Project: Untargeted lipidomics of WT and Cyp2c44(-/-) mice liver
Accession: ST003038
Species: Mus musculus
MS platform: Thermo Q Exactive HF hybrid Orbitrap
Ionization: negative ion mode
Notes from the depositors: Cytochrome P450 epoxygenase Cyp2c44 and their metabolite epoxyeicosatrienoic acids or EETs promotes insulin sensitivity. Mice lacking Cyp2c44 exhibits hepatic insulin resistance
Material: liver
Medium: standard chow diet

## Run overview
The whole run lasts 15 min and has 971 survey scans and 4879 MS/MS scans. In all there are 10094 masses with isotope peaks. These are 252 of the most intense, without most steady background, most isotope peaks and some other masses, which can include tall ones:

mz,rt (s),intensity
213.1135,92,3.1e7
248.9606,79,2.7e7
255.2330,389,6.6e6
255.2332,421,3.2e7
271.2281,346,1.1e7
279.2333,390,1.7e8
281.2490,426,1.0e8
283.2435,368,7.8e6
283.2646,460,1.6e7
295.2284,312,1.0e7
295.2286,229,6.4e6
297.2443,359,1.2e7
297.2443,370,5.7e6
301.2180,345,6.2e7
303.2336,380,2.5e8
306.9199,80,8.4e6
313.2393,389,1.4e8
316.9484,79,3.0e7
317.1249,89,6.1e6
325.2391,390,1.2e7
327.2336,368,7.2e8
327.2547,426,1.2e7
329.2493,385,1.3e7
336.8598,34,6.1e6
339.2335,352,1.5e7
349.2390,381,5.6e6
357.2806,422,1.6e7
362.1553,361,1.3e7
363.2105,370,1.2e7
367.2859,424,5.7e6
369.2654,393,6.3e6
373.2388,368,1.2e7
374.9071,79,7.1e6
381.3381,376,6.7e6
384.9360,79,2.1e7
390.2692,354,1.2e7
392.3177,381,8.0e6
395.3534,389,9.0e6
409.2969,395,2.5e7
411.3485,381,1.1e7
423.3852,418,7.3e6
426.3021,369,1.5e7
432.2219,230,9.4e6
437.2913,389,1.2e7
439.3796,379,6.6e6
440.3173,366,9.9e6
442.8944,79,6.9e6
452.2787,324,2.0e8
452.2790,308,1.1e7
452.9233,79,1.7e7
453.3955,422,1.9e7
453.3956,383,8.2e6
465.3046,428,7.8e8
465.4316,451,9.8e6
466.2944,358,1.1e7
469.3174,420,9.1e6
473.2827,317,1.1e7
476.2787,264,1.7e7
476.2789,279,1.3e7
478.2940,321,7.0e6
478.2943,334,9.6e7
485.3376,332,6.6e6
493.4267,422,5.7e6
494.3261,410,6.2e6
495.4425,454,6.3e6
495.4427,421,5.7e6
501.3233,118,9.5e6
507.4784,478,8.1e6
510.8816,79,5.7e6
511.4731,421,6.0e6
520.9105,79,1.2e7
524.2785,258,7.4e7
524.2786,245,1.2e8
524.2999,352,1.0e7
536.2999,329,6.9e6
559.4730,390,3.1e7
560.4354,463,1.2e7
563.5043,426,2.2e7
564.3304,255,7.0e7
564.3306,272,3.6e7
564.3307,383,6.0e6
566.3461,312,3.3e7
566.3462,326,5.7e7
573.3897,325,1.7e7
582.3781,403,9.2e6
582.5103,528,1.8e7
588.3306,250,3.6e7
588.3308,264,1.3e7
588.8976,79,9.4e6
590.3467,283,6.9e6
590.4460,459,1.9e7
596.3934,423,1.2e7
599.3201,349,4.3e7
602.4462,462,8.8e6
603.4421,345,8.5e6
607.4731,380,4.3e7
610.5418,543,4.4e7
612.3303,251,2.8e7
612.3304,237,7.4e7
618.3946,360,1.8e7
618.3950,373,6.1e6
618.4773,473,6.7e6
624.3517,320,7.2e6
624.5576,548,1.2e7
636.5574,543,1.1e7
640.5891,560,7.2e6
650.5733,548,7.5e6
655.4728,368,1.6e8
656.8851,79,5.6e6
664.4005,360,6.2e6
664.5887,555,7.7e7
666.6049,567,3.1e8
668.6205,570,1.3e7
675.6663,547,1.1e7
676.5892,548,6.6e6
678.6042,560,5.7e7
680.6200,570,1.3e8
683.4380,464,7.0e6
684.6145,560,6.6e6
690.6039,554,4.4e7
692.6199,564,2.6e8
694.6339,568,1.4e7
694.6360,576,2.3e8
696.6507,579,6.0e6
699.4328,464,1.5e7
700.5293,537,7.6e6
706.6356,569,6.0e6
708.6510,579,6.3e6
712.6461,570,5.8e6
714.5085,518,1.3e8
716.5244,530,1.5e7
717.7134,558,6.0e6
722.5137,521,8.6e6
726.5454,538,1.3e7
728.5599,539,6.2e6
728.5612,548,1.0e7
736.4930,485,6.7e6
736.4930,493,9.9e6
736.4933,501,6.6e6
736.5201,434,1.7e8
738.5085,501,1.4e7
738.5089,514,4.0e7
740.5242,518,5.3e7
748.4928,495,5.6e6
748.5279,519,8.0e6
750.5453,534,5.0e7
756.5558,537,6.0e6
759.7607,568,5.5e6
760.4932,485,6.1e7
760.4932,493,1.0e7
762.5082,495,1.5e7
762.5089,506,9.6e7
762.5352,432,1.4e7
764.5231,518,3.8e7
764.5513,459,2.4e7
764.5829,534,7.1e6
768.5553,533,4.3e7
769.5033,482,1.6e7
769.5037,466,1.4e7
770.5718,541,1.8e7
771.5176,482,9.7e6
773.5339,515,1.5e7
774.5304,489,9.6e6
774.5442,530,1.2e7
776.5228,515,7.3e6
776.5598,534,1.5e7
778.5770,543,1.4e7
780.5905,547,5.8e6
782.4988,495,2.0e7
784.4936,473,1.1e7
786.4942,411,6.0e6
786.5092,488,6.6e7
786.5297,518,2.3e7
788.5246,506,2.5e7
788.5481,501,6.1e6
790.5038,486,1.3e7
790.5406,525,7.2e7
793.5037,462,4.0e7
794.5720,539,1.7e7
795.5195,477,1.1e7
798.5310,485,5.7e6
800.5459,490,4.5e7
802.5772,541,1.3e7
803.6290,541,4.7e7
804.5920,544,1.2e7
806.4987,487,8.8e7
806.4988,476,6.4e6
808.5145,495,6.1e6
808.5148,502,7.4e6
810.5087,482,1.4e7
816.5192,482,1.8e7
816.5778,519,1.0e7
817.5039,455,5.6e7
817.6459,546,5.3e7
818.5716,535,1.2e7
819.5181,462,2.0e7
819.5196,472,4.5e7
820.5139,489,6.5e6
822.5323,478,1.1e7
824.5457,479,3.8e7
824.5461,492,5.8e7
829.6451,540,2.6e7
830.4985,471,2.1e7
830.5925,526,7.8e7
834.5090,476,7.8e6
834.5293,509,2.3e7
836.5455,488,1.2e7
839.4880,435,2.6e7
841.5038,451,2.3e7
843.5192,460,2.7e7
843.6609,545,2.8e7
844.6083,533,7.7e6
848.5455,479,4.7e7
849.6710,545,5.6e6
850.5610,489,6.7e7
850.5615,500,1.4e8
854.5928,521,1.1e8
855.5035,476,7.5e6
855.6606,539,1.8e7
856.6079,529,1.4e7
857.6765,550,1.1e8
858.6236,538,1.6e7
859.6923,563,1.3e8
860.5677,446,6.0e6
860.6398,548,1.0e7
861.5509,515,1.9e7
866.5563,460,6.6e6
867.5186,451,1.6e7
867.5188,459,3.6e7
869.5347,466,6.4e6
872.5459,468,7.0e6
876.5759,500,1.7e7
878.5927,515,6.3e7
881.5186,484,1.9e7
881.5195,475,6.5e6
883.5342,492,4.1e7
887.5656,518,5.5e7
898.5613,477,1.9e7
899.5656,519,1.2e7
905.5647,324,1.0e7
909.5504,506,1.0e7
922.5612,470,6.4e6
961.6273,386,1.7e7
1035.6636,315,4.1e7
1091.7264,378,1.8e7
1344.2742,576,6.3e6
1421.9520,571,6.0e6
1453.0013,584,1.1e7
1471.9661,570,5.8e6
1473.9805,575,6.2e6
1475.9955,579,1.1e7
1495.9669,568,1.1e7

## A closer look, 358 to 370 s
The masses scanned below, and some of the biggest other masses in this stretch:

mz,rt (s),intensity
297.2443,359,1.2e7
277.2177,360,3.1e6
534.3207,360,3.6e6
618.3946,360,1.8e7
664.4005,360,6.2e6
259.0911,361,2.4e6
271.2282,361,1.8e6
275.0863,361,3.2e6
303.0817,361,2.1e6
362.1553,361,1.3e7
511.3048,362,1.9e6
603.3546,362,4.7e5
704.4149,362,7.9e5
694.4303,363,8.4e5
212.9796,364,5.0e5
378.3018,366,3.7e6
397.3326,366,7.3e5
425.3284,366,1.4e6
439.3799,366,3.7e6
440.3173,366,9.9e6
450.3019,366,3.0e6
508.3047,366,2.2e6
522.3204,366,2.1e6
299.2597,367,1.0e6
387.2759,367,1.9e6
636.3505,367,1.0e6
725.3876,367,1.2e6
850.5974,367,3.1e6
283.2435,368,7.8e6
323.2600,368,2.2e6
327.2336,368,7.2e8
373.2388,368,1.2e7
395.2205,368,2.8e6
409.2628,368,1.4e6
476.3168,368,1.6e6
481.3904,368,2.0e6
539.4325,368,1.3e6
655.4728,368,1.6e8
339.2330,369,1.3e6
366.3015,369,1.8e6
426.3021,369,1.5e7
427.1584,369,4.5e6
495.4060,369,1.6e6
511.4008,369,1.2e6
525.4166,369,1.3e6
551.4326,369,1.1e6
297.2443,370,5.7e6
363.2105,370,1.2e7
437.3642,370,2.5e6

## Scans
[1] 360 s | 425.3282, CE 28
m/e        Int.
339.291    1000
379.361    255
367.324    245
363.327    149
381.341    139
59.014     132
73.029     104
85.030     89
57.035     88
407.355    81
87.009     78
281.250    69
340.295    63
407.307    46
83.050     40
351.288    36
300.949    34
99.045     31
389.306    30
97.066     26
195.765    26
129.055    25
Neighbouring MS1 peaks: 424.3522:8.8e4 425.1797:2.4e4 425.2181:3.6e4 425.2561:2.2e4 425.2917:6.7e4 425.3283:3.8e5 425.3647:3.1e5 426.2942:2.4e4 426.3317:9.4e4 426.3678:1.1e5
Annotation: Ion formula probably C25H45O5-. This ion alone may not settle the call. Confidence 0.59. The spectrum may be mixed.
Assigned peaks:
  367.324 = C23H43O3- (loss of C2H2O2)
  363.327 = C24H43O2- (loss of CH2O3)
  339.291 = C21H39O3- (loss of C4H6O2)
  281.250 = C18H33O2-
  87.009 = C3H3O3-
  85.030 = C4H5O2-
  73.029 = C3H5O2-
  59.014 = C2H3O2-
  57.035 = C3H5O-

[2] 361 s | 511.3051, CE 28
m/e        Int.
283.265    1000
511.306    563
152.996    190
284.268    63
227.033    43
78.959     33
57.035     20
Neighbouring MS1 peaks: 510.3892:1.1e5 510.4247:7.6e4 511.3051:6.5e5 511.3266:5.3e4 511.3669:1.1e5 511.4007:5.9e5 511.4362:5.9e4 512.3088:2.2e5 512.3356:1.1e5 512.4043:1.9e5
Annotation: Tentatively the lipid LPG 18:0 (C24H49O9P, [M-H]-). Confidence 0.60. The spectrum may be mixed.
Assigned peaks:
  511.306 = C24H48O9P- precursor
  283.265 = C18H35O2-
  227.033 = C6H12O7P-
  152.996 = C3H6O5P-

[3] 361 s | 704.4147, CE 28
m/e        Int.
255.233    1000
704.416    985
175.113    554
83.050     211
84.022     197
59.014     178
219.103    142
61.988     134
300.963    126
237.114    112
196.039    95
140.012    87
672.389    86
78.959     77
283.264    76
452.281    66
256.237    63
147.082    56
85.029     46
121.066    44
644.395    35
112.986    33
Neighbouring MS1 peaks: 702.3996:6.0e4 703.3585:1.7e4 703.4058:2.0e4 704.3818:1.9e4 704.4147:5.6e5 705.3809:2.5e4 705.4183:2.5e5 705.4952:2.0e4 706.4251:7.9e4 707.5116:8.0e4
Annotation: Ion formula C35H63NO11P-; adduct and structure open. Confidence 0.93. Likely class: Glycerophospholipids.
Assigned peaks:
  704.416 = C35H63NO11P- precursor
  672.389 = C34H59NO10P- (loss of CH4O)
  283.264 = C18H35O2-
  255.233 = C16H31O2-
  237.114 = C13H17O4-
  219.103 = C13H15O3-
  196.039 = C5H11NO5P-
  175.113 = C12H15O-
  147.082 = C10H11O-
  140.012 = C2H7NO4P-
  121.066 = C8H9O-
  85.029 = C4H5O2-
  83.050 = C5H7O-
  78.959 = O3P-
  59.014 = C2H3O2-

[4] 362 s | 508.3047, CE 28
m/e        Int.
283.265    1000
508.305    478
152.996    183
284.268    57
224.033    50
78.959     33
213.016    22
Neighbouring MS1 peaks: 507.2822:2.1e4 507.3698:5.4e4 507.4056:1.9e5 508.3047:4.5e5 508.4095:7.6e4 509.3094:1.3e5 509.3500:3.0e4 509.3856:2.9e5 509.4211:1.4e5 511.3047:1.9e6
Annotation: Ion formula C29H43NNaO5-; adduct and structure open. This ion alone may not settle the call. Confidence 0.90.
Assigned peaks:
  508.305 = C29H43NNaO5- precursor
  283.265 = C18H35O2-
  224.033 = C11H7NNaO3-

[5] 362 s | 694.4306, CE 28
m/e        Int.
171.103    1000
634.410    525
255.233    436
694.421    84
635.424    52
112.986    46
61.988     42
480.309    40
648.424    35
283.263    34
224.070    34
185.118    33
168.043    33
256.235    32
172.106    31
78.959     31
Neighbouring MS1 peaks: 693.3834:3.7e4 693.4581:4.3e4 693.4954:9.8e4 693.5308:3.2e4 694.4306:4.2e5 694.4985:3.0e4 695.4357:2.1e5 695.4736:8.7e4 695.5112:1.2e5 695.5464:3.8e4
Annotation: Tentatively the lipid PC 25:1;O (C33H64NO9P, [M+HCOO]-). Confidence 0.57.
Assigned peaks:
  634.410 = C32H61NO9P- (loss of C2H4O2)
  255.233 = C16H31O2-
  171.103 = C9H15O3-

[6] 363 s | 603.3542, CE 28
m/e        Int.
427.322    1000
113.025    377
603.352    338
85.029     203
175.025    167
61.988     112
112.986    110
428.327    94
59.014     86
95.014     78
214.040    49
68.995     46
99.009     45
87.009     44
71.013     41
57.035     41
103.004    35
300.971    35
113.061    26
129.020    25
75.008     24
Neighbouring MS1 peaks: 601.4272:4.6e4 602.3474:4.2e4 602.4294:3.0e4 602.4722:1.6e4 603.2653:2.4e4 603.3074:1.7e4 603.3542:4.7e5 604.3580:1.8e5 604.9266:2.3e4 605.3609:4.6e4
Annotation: Ion formula probably C34H51O9-. Confidence 0.66.
Assigned peaks:
  603.352 = C34H51O9- precursor
  427.322 = C28H43O3-
  175.025 = C6H7O6-
  113.025 = C5H5O3-
  99.009 = C4H3O3-
  95.014 = C5H3O2-
  87.009 = C3H3O3-
  85.029 = C4H5O2-
  71.013 = C3H3O2-
  59.014 = C2H3O2-
  57.035 = C3H5O-

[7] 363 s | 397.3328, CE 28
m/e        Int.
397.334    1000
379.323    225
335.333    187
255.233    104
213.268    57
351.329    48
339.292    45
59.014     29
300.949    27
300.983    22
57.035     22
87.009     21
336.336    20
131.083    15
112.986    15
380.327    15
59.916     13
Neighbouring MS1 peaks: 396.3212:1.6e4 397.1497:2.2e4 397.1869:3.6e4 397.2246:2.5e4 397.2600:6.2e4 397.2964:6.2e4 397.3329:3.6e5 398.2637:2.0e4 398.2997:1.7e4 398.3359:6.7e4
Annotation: Ion formula C24H45O4-; adduct and structure open. Confidence 1.00.
Assigned peaks:
  397.334 = C24H45O4- precursor
  379.323 = C24H43O3- (loss of H2O)
  339.292 = C21H39O3- (loss of C3H6O)
  335.333 = C23H43O- (loss of CH2O3)
  255.233 = C16H31O2-
  87.009 = C3H3O3-
  59.014 = C2H3O2-
  57.035 = C3H5O-

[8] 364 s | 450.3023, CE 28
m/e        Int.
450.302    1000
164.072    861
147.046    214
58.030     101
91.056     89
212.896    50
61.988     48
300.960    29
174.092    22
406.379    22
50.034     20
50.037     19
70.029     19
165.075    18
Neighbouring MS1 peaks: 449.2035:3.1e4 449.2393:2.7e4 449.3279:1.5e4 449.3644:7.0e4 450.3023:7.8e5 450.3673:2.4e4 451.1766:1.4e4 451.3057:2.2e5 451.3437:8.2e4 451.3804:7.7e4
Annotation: Tentatively the lipid FA 20:4 amide of phenylalanine (C29H41NO3, [M-H]-). Confidence 0.60.
Assigned peaks:
  450.302 = C29H40NO3- precursor
  164.072 = C9H10NO2-
  147.046 = C9H7O2-
  91.056 = C7H7-
  58.030 = C2H4NO-

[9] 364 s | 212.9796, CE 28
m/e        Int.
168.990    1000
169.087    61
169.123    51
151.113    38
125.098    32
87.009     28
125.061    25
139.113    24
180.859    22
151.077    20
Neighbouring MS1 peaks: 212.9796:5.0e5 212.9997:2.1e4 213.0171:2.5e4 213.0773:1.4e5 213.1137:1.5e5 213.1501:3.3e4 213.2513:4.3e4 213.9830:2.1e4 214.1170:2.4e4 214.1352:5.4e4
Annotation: [M-H]- of C4HF7O2; probably PFBA, O=C(O)C(F)(F)C(F)(F)C(F)(F)F or a near isomer. Confidence 0.86. Likely class: Alkyl halides.
Structure candidates for C4HF7O2 [M-H]-, most likely first:
  PFBA, O=C(O)C(F)(F)C(F)(F)C(F)(F)F (49%)
  none of these (51%)
Assigned peaks:
  168.990 = C3F7- (loss of CO2)

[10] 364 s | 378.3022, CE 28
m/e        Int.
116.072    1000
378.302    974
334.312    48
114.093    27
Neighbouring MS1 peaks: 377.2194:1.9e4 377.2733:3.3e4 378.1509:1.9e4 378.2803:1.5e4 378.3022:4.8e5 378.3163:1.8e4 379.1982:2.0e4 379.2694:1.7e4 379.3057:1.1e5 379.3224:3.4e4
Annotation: Tentatively the lipid FA 18:2 amide of valine (C23H41NO3, [M-H]-). Confidence 0.60.
Assigned peaks:
  378.302 = C23H40NO3- precursor
  334.312 = C22H40NO- (loss of CO2)
  116.072 = C5H10NO2-

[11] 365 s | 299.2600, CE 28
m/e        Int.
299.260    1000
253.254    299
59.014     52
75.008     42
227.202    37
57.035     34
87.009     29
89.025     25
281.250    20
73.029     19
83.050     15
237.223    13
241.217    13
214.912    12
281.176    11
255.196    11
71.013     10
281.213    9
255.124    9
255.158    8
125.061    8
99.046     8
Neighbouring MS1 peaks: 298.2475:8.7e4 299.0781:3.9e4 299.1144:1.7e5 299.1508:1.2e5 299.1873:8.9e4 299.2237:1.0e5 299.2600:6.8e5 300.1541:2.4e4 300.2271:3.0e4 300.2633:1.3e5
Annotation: Ion formula C18H35O3-; adduct and structure open. Confidence 1.00.
Assigned peaks:
  299.260 = C18H35O3- precursor
  281.250 = C18H33O2- (loss of H2O)
  253.254 = C17H33O- (loss of CH2O2)
  241.217 = C15H29O2- (loss of C3H6O)
  237.223 = C16H29O- (loss of C2H6O2)
  227.202 = C14H27O2- (loss of C4H8O)
  89.025 = C3H5O3-
  87.009 = C3H3O3-
  83.050 = C5H7O-
  75.008 = C2H3O3-
  73.029 = C3H5O2-
  59.014 = C2H3O2-
  57.035 = C3H5O-

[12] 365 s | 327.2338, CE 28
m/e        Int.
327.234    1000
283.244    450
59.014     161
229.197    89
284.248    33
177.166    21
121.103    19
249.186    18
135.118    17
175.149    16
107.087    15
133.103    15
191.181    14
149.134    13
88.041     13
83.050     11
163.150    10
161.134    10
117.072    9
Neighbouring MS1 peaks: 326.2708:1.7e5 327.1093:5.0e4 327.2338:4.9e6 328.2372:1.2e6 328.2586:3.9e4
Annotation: C22H32O2, seen as [M-H]-: FA 22:6.
Assigned peaks:
  327.234 = C22H31O2- precursor
  283.244 = C21H31- (loss of CO2)
  249.186 = C16H25O2- (loss of C6H6)
  229.197 = C17H25- (loss of C5H6O2)
  191.181 = C14H23-
  177.166 = C13H21-
  175.149 = C13H19-
  163.150 = C12H19-
  161.134 = C12H17-
  149.134 = C11H17-
  135.118 = C10H15-
  133.103 = C10H13-
  121.103 = C9H13-
  117.072 = C9H9-
  107.087 = C8H11-
  83.050 = C5H7O-
  59.014 = C2H3O2-

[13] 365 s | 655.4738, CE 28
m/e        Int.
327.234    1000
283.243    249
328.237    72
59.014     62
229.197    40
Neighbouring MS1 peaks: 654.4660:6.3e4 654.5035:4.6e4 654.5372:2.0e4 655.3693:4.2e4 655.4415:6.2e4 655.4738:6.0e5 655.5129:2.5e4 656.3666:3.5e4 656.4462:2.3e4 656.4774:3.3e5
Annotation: Comes out with scan 12, and the two masses fit one molecule, C22H32O2, as [M-H]- there and [2M-H]- here. That would make the ion C44H63O4-.
Assigned peaks:
  327.234 = C22H31O2-
  283.243 = C21H31-
  229.197 = C17H25-
  59.014 = C2H3O2-

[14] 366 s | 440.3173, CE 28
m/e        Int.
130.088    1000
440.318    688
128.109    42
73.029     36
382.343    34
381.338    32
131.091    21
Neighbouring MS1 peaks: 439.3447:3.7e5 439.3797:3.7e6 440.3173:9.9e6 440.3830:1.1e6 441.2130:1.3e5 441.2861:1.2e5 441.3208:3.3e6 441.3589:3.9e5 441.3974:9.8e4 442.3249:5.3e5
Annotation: Ion C28H42NO3-, likely [M-H]- of C28H43NO3; structure open. Confidence 0.95.
Assigned peaks:
  440.318 = C28H42NO3- precursor
  130.088 = C6H12NO2-
  128.109 = C7H14NO-

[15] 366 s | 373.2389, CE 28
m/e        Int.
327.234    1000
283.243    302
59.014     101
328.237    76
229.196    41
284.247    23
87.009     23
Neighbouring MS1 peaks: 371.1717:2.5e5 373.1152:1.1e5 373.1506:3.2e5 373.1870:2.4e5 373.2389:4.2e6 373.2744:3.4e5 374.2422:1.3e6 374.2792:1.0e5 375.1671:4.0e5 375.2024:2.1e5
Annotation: Ion formula C23H33O4-; adduct and structure open. Confidence 1.00. Likely class: Fatty Acyls.
Assigned peaks:
  327.234 = C22H31O2- (loss of CH2O2)
  283.243 = C21H31- (loss of C2H2O4)
  229.196 = C17H25-
  59.014 = C2H3O2-

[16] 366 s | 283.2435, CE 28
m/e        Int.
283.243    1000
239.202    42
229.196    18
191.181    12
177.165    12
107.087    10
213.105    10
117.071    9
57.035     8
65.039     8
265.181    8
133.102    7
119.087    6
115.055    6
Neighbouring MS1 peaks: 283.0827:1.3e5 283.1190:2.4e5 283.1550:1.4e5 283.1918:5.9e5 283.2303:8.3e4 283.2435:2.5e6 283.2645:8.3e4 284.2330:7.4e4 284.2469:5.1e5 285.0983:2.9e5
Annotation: Comes out with scan 12, whose fragments include this mass, so it may be a piece broken off in the ion source. From this scan alone: Ion formula probably C21H31-. Confidence 0.51.
Structure candidates for C21H32 [M-H]-, most likely first:
  henicosa-3,6,9,12,15,18-hexaene, CCC=CCC=CCC=CCC=CCC=CCC=CCC (44%)
  none of these (56%)
Assigned peaks:
  283.243 = C21H31- precursor
  229.196 = C17H25- (loss of C4H6)
  191.181 = C14H23- (loss of C7H8)
  177.165 = C13H21-
  133.102 = C10H13-
  119.087 = C9H11-
  117.071 = C9H9-
  115.055 = C9H7-
  107.087 = C8H11-
  65.039 = C5H5-

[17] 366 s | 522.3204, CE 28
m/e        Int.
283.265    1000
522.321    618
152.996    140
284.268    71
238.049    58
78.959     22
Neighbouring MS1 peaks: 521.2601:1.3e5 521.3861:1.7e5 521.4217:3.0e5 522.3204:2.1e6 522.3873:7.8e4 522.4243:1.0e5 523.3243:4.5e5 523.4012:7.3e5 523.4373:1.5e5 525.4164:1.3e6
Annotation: Appears at about the same time as scan 14, and together they fit one molecule, C28H43NO3, as [M-H]- there and [M-H+CH3COONa]- here. Going by this scan only: Ion formula C25H49NO8P-; adduct and structure open. Confidence 1.00. Likely class: Glycerophospholipids.
Assigned peaks:
  522.321 = C25H49NO8P- precursor
  283.265 = C18H35O2-
  238.049 = C7H13NO6P-
  152.996 = C3H6O5P-

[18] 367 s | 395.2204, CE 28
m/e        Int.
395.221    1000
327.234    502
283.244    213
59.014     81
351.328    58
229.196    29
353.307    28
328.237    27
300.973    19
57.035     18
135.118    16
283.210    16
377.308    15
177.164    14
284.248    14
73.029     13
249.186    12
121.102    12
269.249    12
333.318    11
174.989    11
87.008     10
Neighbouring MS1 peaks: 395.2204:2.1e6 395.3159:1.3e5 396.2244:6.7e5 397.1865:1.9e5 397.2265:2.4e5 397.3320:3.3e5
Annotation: Elutes with scan 12, and the two masses fit one molecule, C22H32O2, as [M-H]- there and [M-H+HCOONa]- here. Lipid FA 22:6 (C22H32O2, [M-H+HCOONa]-); chains and positions are not fixed. This ion alone may not settle the call. Confidence 0.91.
Assigned peaks:
  395.221 = C23H32NaO4- precursor
  327.234 = C22H31O2- (loss of CHNaO2)
  283.244 = C21H31-
  229.196 = C17H25-
  59.014 = C2H3O2-

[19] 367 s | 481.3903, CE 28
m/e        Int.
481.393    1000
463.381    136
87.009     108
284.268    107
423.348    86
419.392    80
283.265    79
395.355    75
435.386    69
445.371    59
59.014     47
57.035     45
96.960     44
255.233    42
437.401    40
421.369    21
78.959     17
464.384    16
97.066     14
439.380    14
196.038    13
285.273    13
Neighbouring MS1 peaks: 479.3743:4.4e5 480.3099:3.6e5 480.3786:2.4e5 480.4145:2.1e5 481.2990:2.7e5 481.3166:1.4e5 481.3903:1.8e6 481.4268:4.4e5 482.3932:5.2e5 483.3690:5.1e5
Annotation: Ion formula C29H53O5-; adduct and structure open. Confidence 0.97.
Assigned peaks:
  481.393 = C29H53O5- precursor
  463.381 = C29H51O4- (loss of H2O)
  445.371 = C29H49O3- (loss of 2 H2O)
  439.380 = C27H51O4- (loss of C2H2O)
  437.401 = C28H53O3- (loss of CO2)
  435.386 = C28H51O3- (loss of CH2O2)
  423.348 = C26H47O4- (loss of C3H6O)
  421.369 = C27H49O3- (loss of C2H4O2)
  283.265 = C18H35O2-
  255.233 = C16H31O2-
  97.066 = C6H9O-
  87.009 = C3H3O3-
  59.014 = C2H3O2-
  57.035 = C3H5O-

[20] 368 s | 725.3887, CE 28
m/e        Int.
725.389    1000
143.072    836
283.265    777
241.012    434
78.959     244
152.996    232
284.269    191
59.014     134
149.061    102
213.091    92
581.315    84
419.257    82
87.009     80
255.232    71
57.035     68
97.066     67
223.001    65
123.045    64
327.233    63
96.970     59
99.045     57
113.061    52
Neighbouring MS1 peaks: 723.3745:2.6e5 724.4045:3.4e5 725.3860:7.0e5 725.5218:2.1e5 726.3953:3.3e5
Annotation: Low-mass fragments fit 143.072 C7H11O3-, 123.045 C7H7O2-, 113.061 C6H9O2-, 99.045 C5H7O2-, 97.066 C6H9O-, 87.009 C3H3O3-, 59.014 C2H3O2-, 57.035 C3H5O-. No formula scored well. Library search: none.

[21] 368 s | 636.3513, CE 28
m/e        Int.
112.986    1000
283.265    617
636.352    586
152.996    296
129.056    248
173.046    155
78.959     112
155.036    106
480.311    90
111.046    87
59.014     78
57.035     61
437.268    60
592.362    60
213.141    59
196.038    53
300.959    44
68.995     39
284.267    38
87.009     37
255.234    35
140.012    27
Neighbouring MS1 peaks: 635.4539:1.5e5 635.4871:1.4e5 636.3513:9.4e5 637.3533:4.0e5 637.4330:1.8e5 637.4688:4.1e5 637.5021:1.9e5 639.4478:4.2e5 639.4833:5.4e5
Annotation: Low-mass fragments fit 155.036 C7H7O4-, 129.056 C6H9O3-, 111.046 C6H7O2-, 59.014 C2H3O2-, 57.035 C3H5O-. No formula scored well. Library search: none.

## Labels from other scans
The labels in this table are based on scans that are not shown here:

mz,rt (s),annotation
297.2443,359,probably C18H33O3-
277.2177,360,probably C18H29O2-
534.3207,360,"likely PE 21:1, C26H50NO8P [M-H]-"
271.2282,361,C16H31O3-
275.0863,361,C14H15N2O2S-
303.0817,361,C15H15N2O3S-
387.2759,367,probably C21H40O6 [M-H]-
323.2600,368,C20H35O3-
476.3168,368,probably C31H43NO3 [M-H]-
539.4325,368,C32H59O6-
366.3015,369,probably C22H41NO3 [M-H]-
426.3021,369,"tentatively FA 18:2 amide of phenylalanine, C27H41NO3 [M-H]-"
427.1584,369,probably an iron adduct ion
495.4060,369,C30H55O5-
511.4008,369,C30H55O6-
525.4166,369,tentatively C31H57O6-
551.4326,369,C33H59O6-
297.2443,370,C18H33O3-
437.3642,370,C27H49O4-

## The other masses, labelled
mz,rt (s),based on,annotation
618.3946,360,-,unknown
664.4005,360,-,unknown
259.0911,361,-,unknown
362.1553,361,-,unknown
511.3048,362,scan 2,"tentatively LPG 18:0, C24H49O9P [M-H]- (the spectrum may be mixed)"
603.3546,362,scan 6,tentatively C34H51O9-
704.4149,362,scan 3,C35H63NO11P-
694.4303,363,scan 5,"tentatively PC 25:1;O, C33H64NO9P [M+HCOO]-"
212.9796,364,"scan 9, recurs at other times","likely PFBA or an isomer, C4HF7O2 [M-H]-, usually a lab contaminant (perhaps background, or a peak's tail)"
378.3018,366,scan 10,"tentatively FA 18:2 amide of valine, C23H41NO3 [M-H]-"
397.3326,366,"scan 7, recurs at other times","C24H45O4- (perhaps background, or a peak's tail)"
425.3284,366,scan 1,tentatively C25H45O5- (the spectrum may be mixed)
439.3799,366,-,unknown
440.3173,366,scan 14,probably C28H43NO3 [M-H]-
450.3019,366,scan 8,"tentatively FA 20:4 amide of phenylalanine, C29H41NO3 [M-H]-"
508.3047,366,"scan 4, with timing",probably [M-H+HCOONa]- of the molecule that gives 440.3173 (C28H43NO3)
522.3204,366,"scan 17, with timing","C25H49NO8P-, though it may just be [M-H+CH3COONa]- of the molecule that gives 440.3173 (C28H43NO3)"
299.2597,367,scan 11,C18H35O3-
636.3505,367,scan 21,unknown
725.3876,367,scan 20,unknown
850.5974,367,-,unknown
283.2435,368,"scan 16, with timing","C21H31-, probably an in-source fragment of the molecule that gives 327.2336 (putatively FA 22:6)"
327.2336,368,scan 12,"putatively FA 22:6, C22H32O2 [M-H]-"
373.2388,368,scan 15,C23H33O4-
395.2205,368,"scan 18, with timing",probably [M-H+HCOONa]- of the molecule that gives 327.2336 (putatively FA 22:6)
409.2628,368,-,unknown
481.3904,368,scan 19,C29H53O5-
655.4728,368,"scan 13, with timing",probably [2M-H]- of the molecule that gives 327.2336 (putatively FA 22:6)
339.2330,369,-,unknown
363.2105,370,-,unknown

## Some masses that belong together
- At 366 s, 2 masses probably come from one molecule, C28H43NO3: 440.3173 [M-H]- and 508.3047 [M-H+HCOONa]-.
- At 368 s, 4 masses probably come from one molecule, putatively FA 22:6 (C22H32O2): 327.2336 [M-H]-, 395.2205 [M-H+HCOONa]-, 655.4728 [2M-H]- and 283.2435 fragment.